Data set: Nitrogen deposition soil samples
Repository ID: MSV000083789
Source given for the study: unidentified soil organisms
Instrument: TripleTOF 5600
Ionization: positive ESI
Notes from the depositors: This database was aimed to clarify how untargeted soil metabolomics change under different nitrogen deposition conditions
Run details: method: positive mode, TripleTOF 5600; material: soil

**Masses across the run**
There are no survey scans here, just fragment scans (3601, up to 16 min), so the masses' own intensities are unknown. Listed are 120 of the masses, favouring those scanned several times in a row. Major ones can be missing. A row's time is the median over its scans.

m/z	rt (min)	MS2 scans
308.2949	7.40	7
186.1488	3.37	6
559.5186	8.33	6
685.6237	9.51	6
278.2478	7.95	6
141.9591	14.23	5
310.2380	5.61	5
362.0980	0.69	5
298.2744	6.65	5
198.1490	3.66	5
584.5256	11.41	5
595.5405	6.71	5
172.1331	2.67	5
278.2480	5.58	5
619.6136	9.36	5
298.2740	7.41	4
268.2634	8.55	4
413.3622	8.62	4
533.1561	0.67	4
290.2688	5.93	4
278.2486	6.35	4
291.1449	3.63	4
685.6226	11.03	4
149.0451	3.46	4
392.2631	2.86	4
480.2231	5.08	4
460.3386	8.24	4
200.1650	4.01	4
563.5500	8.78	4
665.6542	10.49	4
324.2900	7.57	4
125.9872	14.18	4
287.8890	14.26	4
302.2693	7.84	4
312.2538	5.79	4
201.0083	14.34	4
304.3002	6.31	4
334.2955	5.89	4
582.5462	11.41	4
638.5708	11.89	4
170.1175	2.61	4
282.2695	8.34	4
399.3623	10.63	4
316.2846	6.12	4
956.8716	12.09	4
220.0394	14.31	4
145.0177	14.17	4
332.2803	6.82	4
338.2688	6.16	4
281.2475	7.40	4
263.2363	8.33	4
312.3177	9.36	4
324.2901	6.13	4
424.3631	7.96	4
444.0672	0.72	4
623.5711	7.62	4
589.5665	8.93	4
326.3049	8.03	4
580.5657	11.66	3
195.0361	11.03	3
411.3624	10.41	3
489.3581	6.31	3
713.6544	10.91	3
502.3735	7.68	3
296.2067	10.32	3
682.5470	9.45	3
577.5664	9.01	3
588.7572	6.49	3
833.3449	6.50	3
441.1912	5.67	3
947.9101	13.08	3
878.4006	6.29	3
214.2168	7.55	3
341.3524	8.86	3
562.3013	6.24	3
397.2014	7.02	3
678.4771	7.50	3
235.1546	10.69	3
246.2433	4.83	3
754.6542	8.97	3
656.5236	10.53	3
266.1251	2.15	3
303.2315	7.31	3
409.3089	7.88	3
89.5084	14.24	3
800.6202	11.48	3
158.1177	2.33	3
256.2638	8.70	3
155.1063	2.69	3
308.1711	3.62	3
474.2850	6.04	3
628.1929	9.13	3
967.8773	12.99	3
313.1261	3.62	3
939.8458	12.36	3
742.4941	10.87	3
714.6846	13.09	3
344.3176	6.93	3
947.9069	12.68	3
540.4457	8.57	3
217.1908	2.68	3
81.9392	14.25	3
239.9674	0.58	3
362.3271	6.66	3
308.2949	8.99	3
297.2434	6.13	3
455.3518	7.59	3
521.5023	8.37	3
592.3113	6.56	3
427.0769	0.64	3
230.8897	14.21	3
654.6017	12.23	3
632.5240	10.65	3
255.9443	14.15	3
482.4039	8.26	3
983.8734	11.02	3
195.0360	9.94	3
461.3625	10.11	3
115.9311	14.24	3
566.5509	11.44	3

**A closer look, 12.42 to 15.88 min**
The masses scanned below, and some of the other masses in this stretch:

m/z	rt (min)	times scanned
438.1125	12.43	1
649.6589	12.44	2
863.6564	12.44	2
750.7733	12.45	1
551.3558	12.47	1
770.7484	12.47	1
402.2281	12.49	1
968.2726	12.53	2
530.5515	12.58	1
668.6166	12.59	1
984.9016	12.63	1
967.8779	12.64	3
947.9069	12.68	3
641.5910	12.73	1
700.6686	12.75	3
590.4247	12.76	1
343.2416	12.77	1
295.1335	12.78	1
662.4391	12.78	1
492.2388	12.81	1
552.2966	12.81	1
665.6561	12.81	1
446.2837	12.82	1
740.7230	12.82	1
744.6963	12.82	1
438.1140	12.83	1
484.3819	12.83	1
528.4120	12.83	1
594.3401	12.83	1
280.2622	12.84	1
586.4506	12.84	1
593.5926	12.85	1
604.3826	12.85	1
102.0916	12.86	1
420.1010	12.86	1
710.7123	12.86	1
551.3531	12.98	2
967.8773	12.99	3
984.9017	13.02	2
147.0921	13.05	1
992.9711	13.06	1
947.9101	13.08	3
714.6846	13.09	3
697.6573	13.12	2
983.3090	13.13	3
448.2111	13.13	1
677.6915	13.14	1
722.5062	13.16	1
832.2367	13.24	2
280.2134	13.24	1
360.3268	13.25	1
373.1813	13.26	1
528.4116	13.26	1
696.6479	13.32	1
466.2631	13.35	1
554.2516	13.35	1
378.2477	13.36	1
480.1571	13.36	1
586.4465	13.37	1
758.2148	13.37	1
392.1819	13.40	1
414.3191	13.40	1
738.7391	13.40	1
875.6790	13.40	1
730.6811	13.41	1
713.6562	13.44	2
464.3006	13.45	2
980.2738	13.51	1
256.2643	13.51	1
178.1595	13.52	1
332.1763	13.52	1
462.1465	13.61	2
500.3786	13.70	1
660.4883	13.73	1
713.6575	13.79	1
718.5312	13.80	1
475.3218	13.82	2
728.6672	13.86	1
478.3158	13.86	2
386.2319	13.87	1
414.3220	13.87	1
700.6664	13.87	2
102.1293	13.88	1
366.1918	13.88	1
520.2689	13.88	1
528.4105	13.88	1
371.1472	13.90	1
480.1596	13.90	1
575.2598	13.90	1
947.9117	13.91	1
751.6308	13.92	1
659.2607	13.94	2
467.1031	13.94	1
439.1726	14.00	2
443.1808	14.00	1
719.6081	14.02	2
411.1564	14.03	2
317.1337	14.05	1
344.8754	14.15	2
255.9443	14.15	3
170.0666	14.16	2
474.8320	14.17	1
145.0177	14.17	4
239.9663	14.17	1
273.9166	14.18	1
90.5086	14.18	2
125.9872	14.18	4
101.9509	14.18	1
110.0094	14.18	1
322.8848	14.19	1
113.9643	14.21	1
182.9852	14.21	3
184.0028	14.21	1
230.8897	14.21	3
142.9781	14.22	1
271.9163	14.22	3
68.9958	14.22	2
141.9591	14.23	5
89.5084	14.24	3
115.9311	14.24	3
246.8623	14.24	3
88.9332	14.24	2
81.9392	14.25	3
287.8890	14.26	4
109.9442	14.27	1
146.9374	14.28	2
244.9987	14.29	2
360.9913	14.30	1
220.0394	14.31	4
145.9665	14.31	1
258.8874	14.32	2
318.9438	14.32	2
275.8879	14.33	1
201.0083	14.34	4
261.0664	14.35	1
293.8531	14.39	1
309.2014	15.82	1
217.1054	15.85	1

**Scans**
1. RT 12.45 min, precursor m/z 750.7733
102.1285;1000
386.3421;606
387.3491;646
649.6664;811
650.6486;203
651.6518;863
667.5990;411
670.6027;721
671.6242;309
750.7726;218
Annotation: Small ions: 102.1285 C6H16N+. Formula candidates: C49H100NO3+ 0.25. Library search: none.

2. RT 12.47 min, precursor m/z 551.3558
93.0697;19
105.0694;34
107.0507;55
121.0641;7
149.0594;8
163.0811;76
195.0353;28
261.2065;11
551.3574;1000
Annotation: Ion C29H52NaO8+, likely [M+Na]+ of C29H52O8; structure open. Another ion of the same compound would help confirm this.
Assigned peaks:
- m/z 551.3574 precursor
- m/z 261.2065 C14H29O4+
- m/z 149.0594 C9H9O2+
- m/z 107.0507 C7H7O+
- m/z 105.0694 C8H9+
- m/z 93.0697 C7H9+

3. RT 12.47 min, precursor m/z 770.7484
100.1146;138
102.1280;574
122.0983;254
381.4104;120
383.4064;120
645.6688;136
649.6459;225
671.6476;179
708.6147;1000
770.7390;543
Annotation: Small ions: 122.0983 C8H12N+, 102.1280 C6H16N+. Formula: undetermined. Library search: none.

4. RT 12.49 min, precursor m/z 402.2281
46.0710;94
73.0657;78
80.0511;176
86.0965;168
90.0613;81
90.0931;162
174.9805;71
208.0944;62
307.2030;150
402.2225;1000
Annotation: Small ions: 90.0931 C4H12NO+, 86.0965 C5H12N+, 80.0511 C5H6N+. Often a marker: 86.0965 (leucine or isoleucine immonium); isomers are possible. Formula: undetermined. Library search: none.

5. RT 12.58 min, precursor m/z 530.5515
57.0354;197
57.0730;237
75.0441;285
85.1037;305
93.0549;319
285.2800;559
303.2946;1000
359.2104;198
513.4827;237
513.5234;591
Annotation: Mass differences fit NH3 to 513.5234. Small ions: 93.0549 C3H9O3+, 75.0441 C3H7O2+. Formula: undetermined. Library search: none.

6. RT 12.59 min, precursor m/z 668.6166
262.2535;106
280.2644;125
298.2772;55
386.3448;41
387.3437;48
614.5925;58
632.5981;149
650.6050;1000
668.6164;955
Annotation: Ion C41H82NO5+, likely [M+H]+ of C41H81NO5; structure open.
Assigned peaks:
- m/z 668.6164 precursor
- m/z 650.6050 C41H80NO4+
- m/z 632.5981 C41H78NO3+
- m/z 614.5925 C41H76NO2+
- m/z 298.2772 C18H36NO2+
- m/z 280.2644 C18H34NO+
- m/z 262.2535 C18H32N+

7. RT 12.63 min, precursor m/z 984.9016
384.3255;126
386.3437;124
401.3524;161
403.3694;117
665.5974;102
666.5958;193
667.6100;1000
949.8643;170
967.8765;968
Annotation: Mass differences fit NH3 to 967.8765, H2O + NH3 to 949.8643. Formula: undetermined. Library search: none.

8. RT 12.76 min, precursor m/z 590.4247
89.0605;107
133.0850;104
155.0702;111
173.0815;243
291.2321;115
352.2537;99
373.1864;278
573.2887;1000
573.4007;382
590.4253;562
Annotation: Mass differences fit NH3 to 573.4007. Small ions: 89.0605 C4H9O2+. Formula: undetermined. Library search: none.

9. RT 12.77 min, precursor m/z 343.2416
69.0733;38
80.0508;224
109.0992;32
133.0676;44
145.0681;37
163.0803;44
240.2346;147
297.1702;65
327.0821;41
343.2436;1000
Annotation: Small ions: 80.0508 C5H6N+. Formula candidates: C18H35N2O2S+ 0.11. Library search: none.

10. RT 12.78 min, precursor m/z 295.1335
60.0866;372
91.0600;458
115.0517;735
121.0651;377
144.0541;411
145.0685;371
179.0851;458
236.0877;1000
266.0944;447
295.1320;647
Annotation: Formula: undetermined. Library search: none.

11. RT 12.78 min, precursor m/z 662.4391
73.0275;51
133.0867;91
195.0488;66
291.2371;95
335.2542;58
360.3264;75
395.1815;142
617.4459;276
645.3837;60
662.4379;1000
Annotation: Tentative composition C30H64NO14+. Another ion of the same compound would help confirm this.

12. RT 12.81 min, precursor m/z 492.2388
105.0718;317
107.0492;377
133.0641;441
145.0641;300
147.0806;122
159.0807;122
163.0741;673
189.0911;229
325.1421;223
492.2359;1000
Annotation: Composition C29H34NO6+; not identified further.
Assigned peaks:
- m/z 492.2359 precursor
- m/z 325.1421 C20H21O4+
- m/z 189.0911 C12H13O2+
- m/z 159.0807 C11H11O+
- m/z 147.0806 C10H11O+
- m/z 145.0641 C10H9O+
- m/z 133.0641 C9H9O+
- m/z 107.0492 C7H7O+
- m/z 105.0718 C8H9+

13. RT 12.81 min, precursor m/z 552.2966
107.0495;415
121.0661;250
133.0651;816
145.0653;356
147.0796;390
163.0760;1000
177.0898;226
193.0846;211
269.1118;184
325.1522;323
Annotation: Formula: undetermined. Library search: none.

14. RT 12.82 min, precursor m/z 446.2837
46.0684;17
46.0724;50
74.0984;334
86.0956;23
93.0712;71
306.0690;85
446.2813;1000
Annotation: Small ions: 93.0712 C7H9+, 86.0956 C5H12N+. Formula: undetermined. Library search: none.

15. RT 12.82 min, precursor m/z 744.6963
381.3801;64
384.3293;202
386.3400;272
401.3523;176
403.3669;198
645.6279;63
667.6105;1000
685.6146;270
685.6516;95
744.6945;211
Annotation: Formula candidates: C47H90N3O3+ 0.35. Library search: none.

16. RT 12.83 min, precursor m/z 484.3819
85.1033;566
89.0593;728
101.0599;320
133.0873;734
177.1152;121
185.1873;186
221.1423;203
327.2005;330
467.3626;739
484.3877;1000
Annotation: Composition C24H54NO8+; not identified further. Likely class: Organooxygen compounds.
Assigned peaks:
- m/z 484.3877 precursor
- m/z 467.3626 C24H51O8+
- m/z 327.2005 C14H31O8+
- m/z 133.0873 C6H13O3+
- m/z 101.0599 C5H9O2+
- m/z 89.0593 C4H9O2+

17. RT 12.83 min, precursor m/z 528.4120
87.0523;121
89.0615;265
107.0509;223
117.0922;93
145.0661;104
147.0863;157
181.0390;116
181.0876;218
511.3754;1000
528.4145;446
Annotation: Tentative composition C26H58NO9+. This scan alone may not settle the call.

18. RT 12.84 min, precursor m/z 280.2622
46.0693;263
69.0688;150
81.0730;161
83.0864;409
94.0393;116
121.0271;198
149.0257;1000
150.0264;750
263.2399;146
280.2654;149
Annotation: Small ions: 83.0864 C6H11+, 69.0688 C5H9+. Formula: undetermined. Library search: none.

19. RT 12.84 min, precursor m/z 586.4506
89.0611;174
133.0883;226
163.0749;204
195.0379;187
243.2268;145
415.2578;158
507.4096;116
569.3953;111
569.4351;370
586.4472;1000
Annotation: Small ions: 89.0611 C4H9O2+. Often a marker: 89.0611 (polyethylene glycol unit); isomers are possible. Formula: undetermined. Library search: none.

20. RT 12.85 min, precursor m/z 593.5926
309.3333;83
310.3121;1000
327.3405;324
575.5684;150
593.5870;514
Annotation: Formula candidates: C38H77N2O2+ 0.31. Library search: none.

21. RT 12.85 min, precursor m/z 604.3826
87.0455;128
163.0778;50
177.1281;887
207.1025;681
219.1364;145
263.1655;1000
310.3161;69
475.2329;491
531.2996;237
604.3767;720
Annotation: Small ions: 87.0455 C4H7O2+. Formula candidates: C32H55NNaO8+ 0.18. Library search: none.

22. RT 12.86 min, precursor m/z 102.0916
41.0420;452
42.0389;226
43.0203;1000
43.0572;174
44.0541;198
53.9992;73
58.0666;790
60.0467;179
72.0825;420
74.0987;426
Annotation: Composition C5H12NO+; not identified further.

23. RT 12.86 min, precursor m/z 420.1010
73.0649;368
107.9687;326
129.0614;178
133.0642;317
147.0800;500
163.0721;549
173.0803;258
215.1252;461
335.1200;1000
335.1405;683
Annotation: Tentative composition C19H16F6NO3+.
Assigned peaks:
- m/z 215.1252 C15H16F+
- m/z 173.0803 C6H12F3O2+
- m/z 163.0721 C8H10F3+
- m/z 147.0800 C10H11O+
- m/z 133.0642 C9H9O+
- m/z 73.0649 C4H9O+
Ranked candidates for C19H15F6NO3 [M+H]+:
- COc1ccc(C(C)=O)cc1CC(=O)Nc1cc(C(F)(F)F)cc(C(F)(F)F)c1, p=20%
- not listed, p=80%

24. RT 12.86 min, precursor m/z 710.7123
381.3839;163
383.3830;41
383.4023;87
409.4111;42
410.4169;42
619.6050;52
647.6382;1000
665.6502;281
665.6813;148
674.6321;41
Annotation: Formula candidates: C49H92NO+ 0.14. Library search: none.

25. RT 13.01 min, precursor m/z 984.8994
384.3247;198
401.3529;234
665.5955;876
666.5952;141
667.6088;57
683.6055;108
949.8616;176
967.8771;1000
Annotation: Mass differences fit NH3 to 967.8771, H2O + NH3 to 949.8616. Formula: undetermined. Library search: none.

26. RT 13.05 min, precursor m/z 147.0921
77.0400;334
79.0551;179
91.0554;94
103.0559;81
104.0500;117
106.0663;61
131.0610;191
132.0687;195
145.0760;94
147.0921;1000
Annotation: Ion C9H11N2+, likely [M+H]+ of C9H10N2; structure open.
Assigned peaks:
- m/z 147.0921 precursor
- m/z 131.0610 C8H7N2+
- m/z 106.0663 C7H8N+
- m/z 104.0500 C7H6N+
- m/z 103.0559 C8H7+
- m/z 91.0554 C7H7+
- m/z 79.0551 C6H7+
- m/z 77.0400 C6H5+

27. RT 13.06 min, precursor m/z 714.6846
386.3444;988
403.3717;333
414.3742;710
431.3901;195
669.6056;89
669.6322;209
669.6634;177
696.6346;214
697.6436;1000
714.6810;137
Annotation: Tentative composition C46H88N3O2+. This scan alone may not settle the call.
Assigned peaks:
- m/z 714.6810 precursor
- m/z 669.6634 C45H85N2O+
- m/z 669.6322 C44H81N2O2+
- m/z 431.3901 C29H51O2+
- m/z 414.3742 C28H48NO+
- m/z 403.3717 C26H47N2O+
- m/z 386.3444 C26H44NO+
Ranked candidates for C46H84N2O2 [M+NH4]+:
- CCCCCCCCCCCCCCCCCCCC(=O)NCc1cccc(CNC(=O)CCCCCCCCCCCCCCCCC)c1 (in silico), p=10%
- not listed, p=90%

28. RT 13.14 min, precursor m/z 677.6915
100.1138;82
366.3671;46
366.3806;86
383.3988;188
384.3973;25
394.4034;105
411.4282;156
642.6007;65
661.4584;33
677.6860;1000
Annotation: Small ions: 100.1138 C6H14N+. Formula candidates: C44H89N2O2+ 0.32. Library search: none.

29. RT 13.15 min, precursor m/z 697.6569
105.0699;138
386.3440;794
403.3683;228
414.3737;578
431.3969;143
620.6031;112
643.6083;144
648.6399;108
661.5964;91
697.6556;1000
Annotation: Ion C46H85N2O2+, likely [M+H]+ of C46H84N2O2; structure open.
Assigned peaks:
- m/z 697.6556 precursor
- m/z 431.3969 C28H51N2O+
- m/z 414.3737 C28H48NO+
- m/z 403.3683 C26H47N2O+
- m/z 386.3440 C26H44NO+
- m/z 105.0699 C8H9+
Ranked candidates for C46H84N2O2 [M+H]+:
- CCCCCCCCCCCCCCCCCCCC(=O)NCc1cccc(CNC(=O)CCCCCCCCCCCCCCCCC)c1 (in silico), p=16%
- not listed, p=84%

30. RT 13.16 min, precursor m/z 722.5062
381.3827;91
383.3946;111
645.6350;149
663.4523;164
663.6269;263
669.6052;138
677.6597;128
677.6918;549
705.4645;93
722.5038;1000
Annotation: Formula: undetermined. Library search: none.

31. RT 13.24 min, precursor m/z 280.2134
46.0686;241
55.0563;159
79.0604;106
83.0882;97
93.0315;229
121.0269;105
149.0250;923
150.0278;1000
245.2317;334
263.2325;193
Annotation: Formula: undetermined. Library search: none.

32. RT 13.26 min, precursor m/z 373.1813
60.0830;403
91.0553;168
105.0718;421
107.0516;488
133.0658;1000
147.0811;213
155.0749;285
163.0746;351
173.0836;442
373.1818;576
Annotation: Small ions: 91.0553 C7H7+. Often a marker: 91.0553 (benzyl or tropylium); isomers are possible. Formula: undetermined. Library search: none.

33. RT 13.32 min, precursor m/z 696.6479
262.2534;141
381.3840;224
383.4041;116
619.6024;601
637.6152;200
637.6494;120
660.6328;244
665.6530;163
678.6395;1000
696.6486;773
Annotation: Ion C43H86NO5+, likely [M+H]+ of C43H85NO5; structure open. Likely class: Sphingolipids. This scan alone may not settle the call.
Assigned peaks:
- m/z 696.6486 precursor
- m/z 678.6395 C43H84NO4+
- m/z 660.6328 C43H82NO3+
- m/z 637.6494 C42H85O3+
- m/z 637.6152 C41H81O4+
- m/z 619.6024 C41H79O3+
- m/z 262.2534 C18H32N+

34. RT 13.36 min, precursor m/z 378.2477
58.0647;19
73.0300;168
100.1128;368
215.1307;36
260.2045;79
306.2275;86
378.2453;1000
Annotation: Formula candidates: C22H36NO2S+ 0.65. If right, neutral C22H35NO2S, [M+H]+. Assuming C22H36NO2S+: fragments: 306.2275 C19H32NS+, 260.2045 C14H30NOS+, 100.1128 C6H14N+, 73.0300 C3H5O2+, 58.0647 C3H8N+. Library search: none.

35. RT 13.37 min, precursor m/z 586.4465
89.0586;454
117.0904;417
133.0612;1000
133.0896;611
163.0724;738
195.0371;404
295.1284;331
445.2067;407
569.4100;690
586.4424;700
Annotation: Small ions: 89.0586 C4H9O2+. Often a marker: 89.0586 (polyethylene glycol unit); isomers are possible. Formula: undetermined. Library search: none.

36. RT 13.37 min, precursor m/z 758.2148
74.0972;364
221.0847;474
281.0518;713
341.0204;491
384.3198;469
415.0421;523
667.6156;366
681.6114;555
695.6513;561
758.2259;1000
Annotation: Small ions: 74.0972 C4H12N+. Formula: undetermined. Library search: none.

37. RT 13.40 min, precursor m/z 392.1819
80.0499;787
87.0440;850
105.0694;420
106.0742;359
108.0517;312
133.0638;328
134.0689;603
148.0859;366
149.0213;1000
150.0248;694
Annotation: Small ions: 87.0440 C4H7O2+, 80.0499 C5H6N+. Formula: undetermined. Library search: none.

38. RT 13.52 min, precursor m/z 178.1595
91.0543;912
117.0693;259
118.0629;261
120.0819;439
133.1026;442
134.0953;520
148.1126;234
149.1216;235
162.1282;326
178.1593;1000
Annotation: Ion C12H20N+, likely [M+H]+ of C12H19N; structure open.
Assigned peaks:
- m/z 178.1593 precursor
- m/z 162.1282 C11H16N+
- m/z 148.1126 C10H14N+
- m/z 134.0953 C9H12N+
- m/z 133.1026 C10H13+
- m/z 120.0819 C8H10N+
- m/z 91.0543 C7H7+

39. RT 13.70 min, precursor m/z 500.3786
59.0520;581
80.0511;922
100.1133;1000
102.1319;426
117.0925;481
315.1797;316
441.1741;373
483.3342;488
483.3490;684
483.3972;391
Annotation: Tentative composition C24H54NO9+.

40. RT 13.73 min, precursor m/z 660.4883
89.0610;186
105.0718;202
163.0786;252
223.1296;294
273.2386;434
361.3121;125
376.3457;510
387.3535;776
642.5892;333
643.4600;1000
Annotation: Mass differences fit NH3 to 643.4600. Small ions: 89.0610 C4H9O2+. Often a marker: 89.0610 (polyethylene glycol unit); isomers are possible. Formula: undetermined. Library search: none.

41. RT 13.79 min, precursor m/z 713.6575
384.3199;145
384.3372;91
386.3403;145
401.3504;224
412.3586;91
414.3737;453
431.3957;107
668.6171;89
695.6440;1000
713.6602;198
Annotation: Tentative composition C46H85N2O3+.
Assigned peaks:
- m/z 713.6602 precursor
- m/z 695.6440 C46H83N2O2+
- m/z 414.3737 C28H48NO+
- m/z 412.3586 C28H46NO+
- m/z 401.3504 C26H45N2O+
- m/z 386.3403 C26H44NO+

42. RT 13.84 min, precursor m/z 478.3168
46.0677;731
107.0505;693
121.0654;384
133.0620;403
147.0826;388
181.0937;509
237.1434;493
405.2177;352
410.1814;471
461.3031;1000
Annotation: Formula: undetermined. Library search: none.

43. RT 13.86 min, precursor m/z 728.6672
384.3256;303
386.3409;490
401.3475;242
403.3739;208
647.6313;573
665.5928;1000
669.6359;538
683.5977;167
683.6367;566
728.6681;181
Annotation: Formula candidates: C44H91NO4P+ 0.11. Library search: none.

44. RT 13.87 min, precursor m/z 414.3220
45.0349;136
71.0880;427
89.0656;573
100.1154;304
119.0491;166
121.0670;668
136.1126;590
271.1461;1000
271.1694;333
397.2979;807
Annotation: Mass differences fit NH3 to 397.2979. Small ions: 136.1126 C9H14N+, 45.0349 C2H5O+. Formula: undetermined. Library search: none.

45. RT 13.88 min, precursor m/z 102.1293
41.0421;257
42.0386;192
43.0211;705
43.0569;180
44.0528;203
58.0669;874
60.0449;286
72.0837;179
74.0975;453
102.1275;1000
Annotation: Ion C6H16N+, likely [M+H]+ of C6H15N; structure open.

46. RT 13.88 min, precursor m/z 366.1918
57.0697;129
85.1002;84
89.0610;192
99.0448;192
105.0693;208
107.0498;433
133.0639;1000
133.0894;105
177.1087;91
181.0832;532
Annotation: Tentative composition C19H28NO6+.
Assigned peaks:
- m/z 133.0639 C9H9O+
- m/z 107.0498 C7H7O+
- m/z 105.0693 C8H9+
- m/z 99.0448 C5H7O2+
- m/z 89.0610 C4H9O2+
- m/z 85.1002 C6H13+
- m/z 57.0697 C4H9+
Ranked candidates for C19H24O6 [M+NH4]+:
- OC(COCOCC(O)COc1ccccc1)COc1ccccc1, p=22%
- Bisphenol F Bis(2,3-dihydroxypropyl) Ether, OCC(O)COc1ccc(Cc2ccc(OCC(O)CO)cc2)cc1, p=8%
- not listed, p=70%

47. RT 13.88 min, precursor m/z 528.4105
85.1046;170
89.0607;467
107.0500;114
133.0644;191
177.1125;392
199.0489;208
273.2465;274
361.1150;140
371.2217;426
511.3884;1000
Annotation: Composition C26H58NO9+; not identified further.
Assigned peaks:
- m/z 511.3884 C26H55O9+
- m/z 177.1125 C8H17O4+
- m/z 133.0644 C9H9O+
- m/z 107.0500 C7H7O+
- m/z 89.0607 C4H9O2+

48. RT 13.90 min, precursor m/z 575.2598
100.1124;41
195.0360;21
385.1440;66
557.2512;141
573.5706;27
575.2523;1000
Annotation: Mass differences fit H2O to 557.2512. Small ions: 100.1124 C6H14N+. Formula: undetermined. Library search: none.

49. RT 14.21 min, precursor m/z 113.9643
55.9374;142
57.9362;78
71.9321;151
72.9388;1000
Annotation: Reads as inorganic or metal-containing ion.

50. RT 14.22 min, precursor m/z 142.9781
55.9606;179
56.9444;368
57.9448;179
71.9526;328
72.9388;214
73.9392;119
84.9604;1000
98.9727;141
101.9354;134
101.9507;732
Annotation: Reads as inorganic or metal-containing ion.

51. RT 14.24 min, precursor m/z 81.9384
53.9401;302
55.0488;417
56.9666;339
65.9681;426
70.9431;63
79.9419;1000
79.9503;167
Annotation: Reads as inorganic or metal-containing ion. This scan alone may not settle the call.

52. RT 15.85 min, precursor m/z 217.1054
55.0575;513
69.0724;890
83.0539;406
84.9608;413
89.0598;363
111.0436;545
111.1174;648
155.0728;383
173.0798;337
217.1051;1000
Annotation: Small ions: 89.0598 C4H9O2+. Often a marker: 89.0598 (polyethylene glycol unit); isomers are possible. Formula: undetermined. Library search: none.

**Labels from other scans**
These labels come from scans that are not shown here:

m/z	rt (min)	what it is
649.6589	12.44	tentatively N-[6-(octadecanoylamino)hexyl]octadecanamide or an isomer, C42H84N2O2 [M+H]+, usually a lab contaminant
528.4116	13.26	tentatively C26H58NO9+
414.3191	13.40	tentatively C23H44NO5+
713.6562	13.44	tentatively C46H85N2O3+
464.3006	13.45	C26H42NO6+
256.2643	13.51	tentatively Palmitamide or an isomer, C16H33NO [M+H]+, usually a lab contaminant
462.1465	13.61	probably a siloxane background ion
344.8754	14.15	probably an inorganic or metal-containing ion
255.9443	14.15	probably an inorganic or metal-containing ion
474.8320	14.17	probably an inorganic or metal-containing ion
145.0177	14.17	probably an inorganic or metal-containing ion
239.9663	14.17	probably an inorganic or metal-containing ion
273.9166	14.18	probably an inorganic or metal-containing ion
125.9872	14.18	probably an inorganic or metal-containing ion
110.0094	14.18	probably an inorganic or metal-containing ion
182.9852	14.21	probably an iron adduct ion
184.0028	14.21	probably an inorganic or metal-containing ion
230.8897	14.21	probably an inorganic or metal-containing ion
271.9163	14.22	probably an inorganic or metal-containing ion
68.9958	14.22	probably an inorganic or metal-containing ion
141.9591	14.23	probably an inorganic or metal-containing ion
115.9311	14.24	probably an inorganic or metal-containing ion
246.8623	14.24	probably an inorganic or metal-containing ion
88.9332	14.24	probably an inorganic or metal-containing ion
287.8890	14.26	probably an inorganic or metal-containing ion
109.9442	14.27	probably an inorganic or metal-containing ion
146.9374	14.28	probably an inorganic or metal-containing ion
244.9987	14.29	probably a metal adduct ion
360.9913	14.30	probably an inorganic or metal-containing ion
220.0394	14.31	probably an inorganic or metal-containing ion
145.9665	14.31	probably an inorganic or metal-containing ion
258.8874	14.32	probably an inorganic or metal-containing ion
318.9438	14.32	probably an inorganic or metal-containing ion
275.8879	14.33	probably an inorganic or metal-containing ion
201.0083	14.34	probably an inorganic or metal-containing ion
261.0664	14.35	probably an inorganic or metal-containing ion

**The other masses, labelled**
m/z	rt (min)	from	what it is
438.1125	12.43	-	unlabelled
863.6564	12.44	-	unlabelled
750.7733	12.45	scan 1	unlabelled
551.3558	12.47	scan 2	probably C29H52O8 [M+Na]+
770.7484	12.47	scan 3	unlabelled
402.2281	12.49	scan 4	unlabelled
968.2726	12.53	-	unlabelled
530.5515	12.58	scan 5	unlabelled
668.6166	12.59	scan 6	probably C41H81NO5 [M+H]+
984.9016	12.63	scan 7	unlabelled
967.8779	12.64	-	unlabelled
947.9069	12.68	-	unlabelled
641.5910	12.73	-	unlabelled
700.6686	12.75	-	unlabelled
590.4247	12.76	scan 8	unlabelled
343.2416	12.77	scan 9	unlabelled
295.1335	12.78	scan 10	unlabelled
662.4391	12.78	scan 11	tentatively C30H64NO14+
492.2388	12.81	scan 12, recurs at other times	C29H34NO6+ (perhaps background, or a peak's tail)
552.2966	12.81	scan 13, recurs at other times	unlabelled (perhaps background, or a peak's tail)
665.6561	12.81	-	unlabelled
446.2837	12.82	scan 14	unlabelled
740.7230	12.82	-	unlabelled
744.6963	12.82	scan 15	unlabelled
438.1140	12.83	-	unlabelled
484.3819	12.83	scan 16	C24H54NO8+
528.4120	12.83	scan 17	tentatively C26H58NO9+
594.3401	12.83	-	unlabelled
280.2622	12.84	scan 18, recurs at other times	unlabelled (perhaps background, or a peak's tail)
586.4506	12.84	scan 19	unlabelled
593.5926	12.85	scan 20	unlabelled
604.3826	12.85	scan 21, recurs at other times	unlabelled (perhaps background, or a peak's tail)
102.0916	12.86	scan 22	probably C5H12NO+
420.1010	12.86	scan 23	tentatively C19H16F6NO3+
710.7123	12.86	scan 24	unlabelled
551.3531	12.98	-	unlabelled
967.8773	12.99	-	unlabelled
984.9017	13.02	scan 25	unlabelled
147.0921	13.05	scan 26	probably C9H10N2 [M+H]+
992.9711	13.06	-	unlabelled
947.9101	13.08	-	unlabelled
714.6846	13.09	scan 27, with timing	probably [M+NH4]+ of the molecule that gives 697.6573 (C46H84N2O2)
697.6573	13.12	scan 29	probably C46H84N2O2 [M+H]+
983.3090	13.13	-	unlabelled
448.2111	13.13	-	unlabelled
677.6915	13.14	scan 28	unlabelled
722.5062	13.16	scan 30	unlabelled
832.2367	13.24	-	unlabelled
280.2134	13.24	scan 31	unlabelled
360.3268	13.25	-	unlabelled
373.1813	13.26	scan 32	unlabelled
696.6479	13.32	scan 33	probably C43H85NO5 [M+H]+
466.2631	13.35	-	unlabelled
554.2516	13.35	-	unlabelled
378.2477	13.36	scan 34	unlabelled
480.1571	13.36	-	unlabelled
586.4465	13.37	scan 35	unlabelled
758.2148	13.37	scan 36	unlabelled
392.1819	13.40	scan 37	unlabelled
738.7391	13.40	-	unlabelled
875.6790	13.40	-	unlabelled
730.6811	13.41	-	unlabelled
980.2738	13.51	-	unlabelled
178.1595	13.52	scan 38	probably C12H19N [M+H]+
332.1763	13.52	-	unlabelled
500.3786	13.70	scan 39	tentatively C24H54NO9+
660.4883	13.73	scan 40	unlabelled
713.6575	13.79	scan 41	tentatively C46H85N2O3+
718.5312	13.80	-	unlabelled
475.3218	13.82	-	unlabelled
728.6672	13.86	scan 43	unlabelled
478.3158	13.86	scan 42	unlabelled
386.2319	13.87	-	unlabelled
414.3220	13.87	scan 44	unlabelled
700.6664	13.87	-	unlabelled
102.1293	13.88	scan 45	probably C6H15N [M+H]+
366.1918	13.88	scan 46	tentatively C19H28NO6+
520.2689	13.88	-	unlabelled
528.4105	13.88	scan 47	C26H58NO9+
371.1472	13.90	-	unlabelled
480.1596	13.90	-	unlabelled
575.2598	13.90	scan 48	unlabelled
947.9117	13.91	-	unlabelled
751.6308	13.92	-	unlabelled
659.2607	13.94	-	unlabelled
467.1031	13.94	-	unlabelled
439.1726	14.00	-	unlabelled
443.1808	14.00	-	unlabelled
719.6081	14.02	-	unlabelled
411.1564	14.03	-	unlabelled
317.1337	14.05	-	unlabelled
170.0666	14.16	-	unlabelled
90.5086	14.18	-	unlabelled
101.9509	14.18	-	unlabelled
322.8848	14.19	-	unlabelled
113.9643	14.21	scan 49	probably an inorganic or metal-containing ion
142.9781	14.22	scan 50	probably an inorganic or metal-containing ion
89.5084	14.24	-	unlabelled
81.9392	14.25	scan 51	probably an inorganic or metal-containing ion
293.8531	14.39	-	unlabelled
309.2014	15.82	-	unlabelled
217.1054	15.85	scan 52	unlabelled

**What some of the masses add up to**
- At 13.12 min, 2 masses probably come from one molecule, C46H84N2O2: 697.6573 [M+H]+ and 714.6846 [M+NH4]+.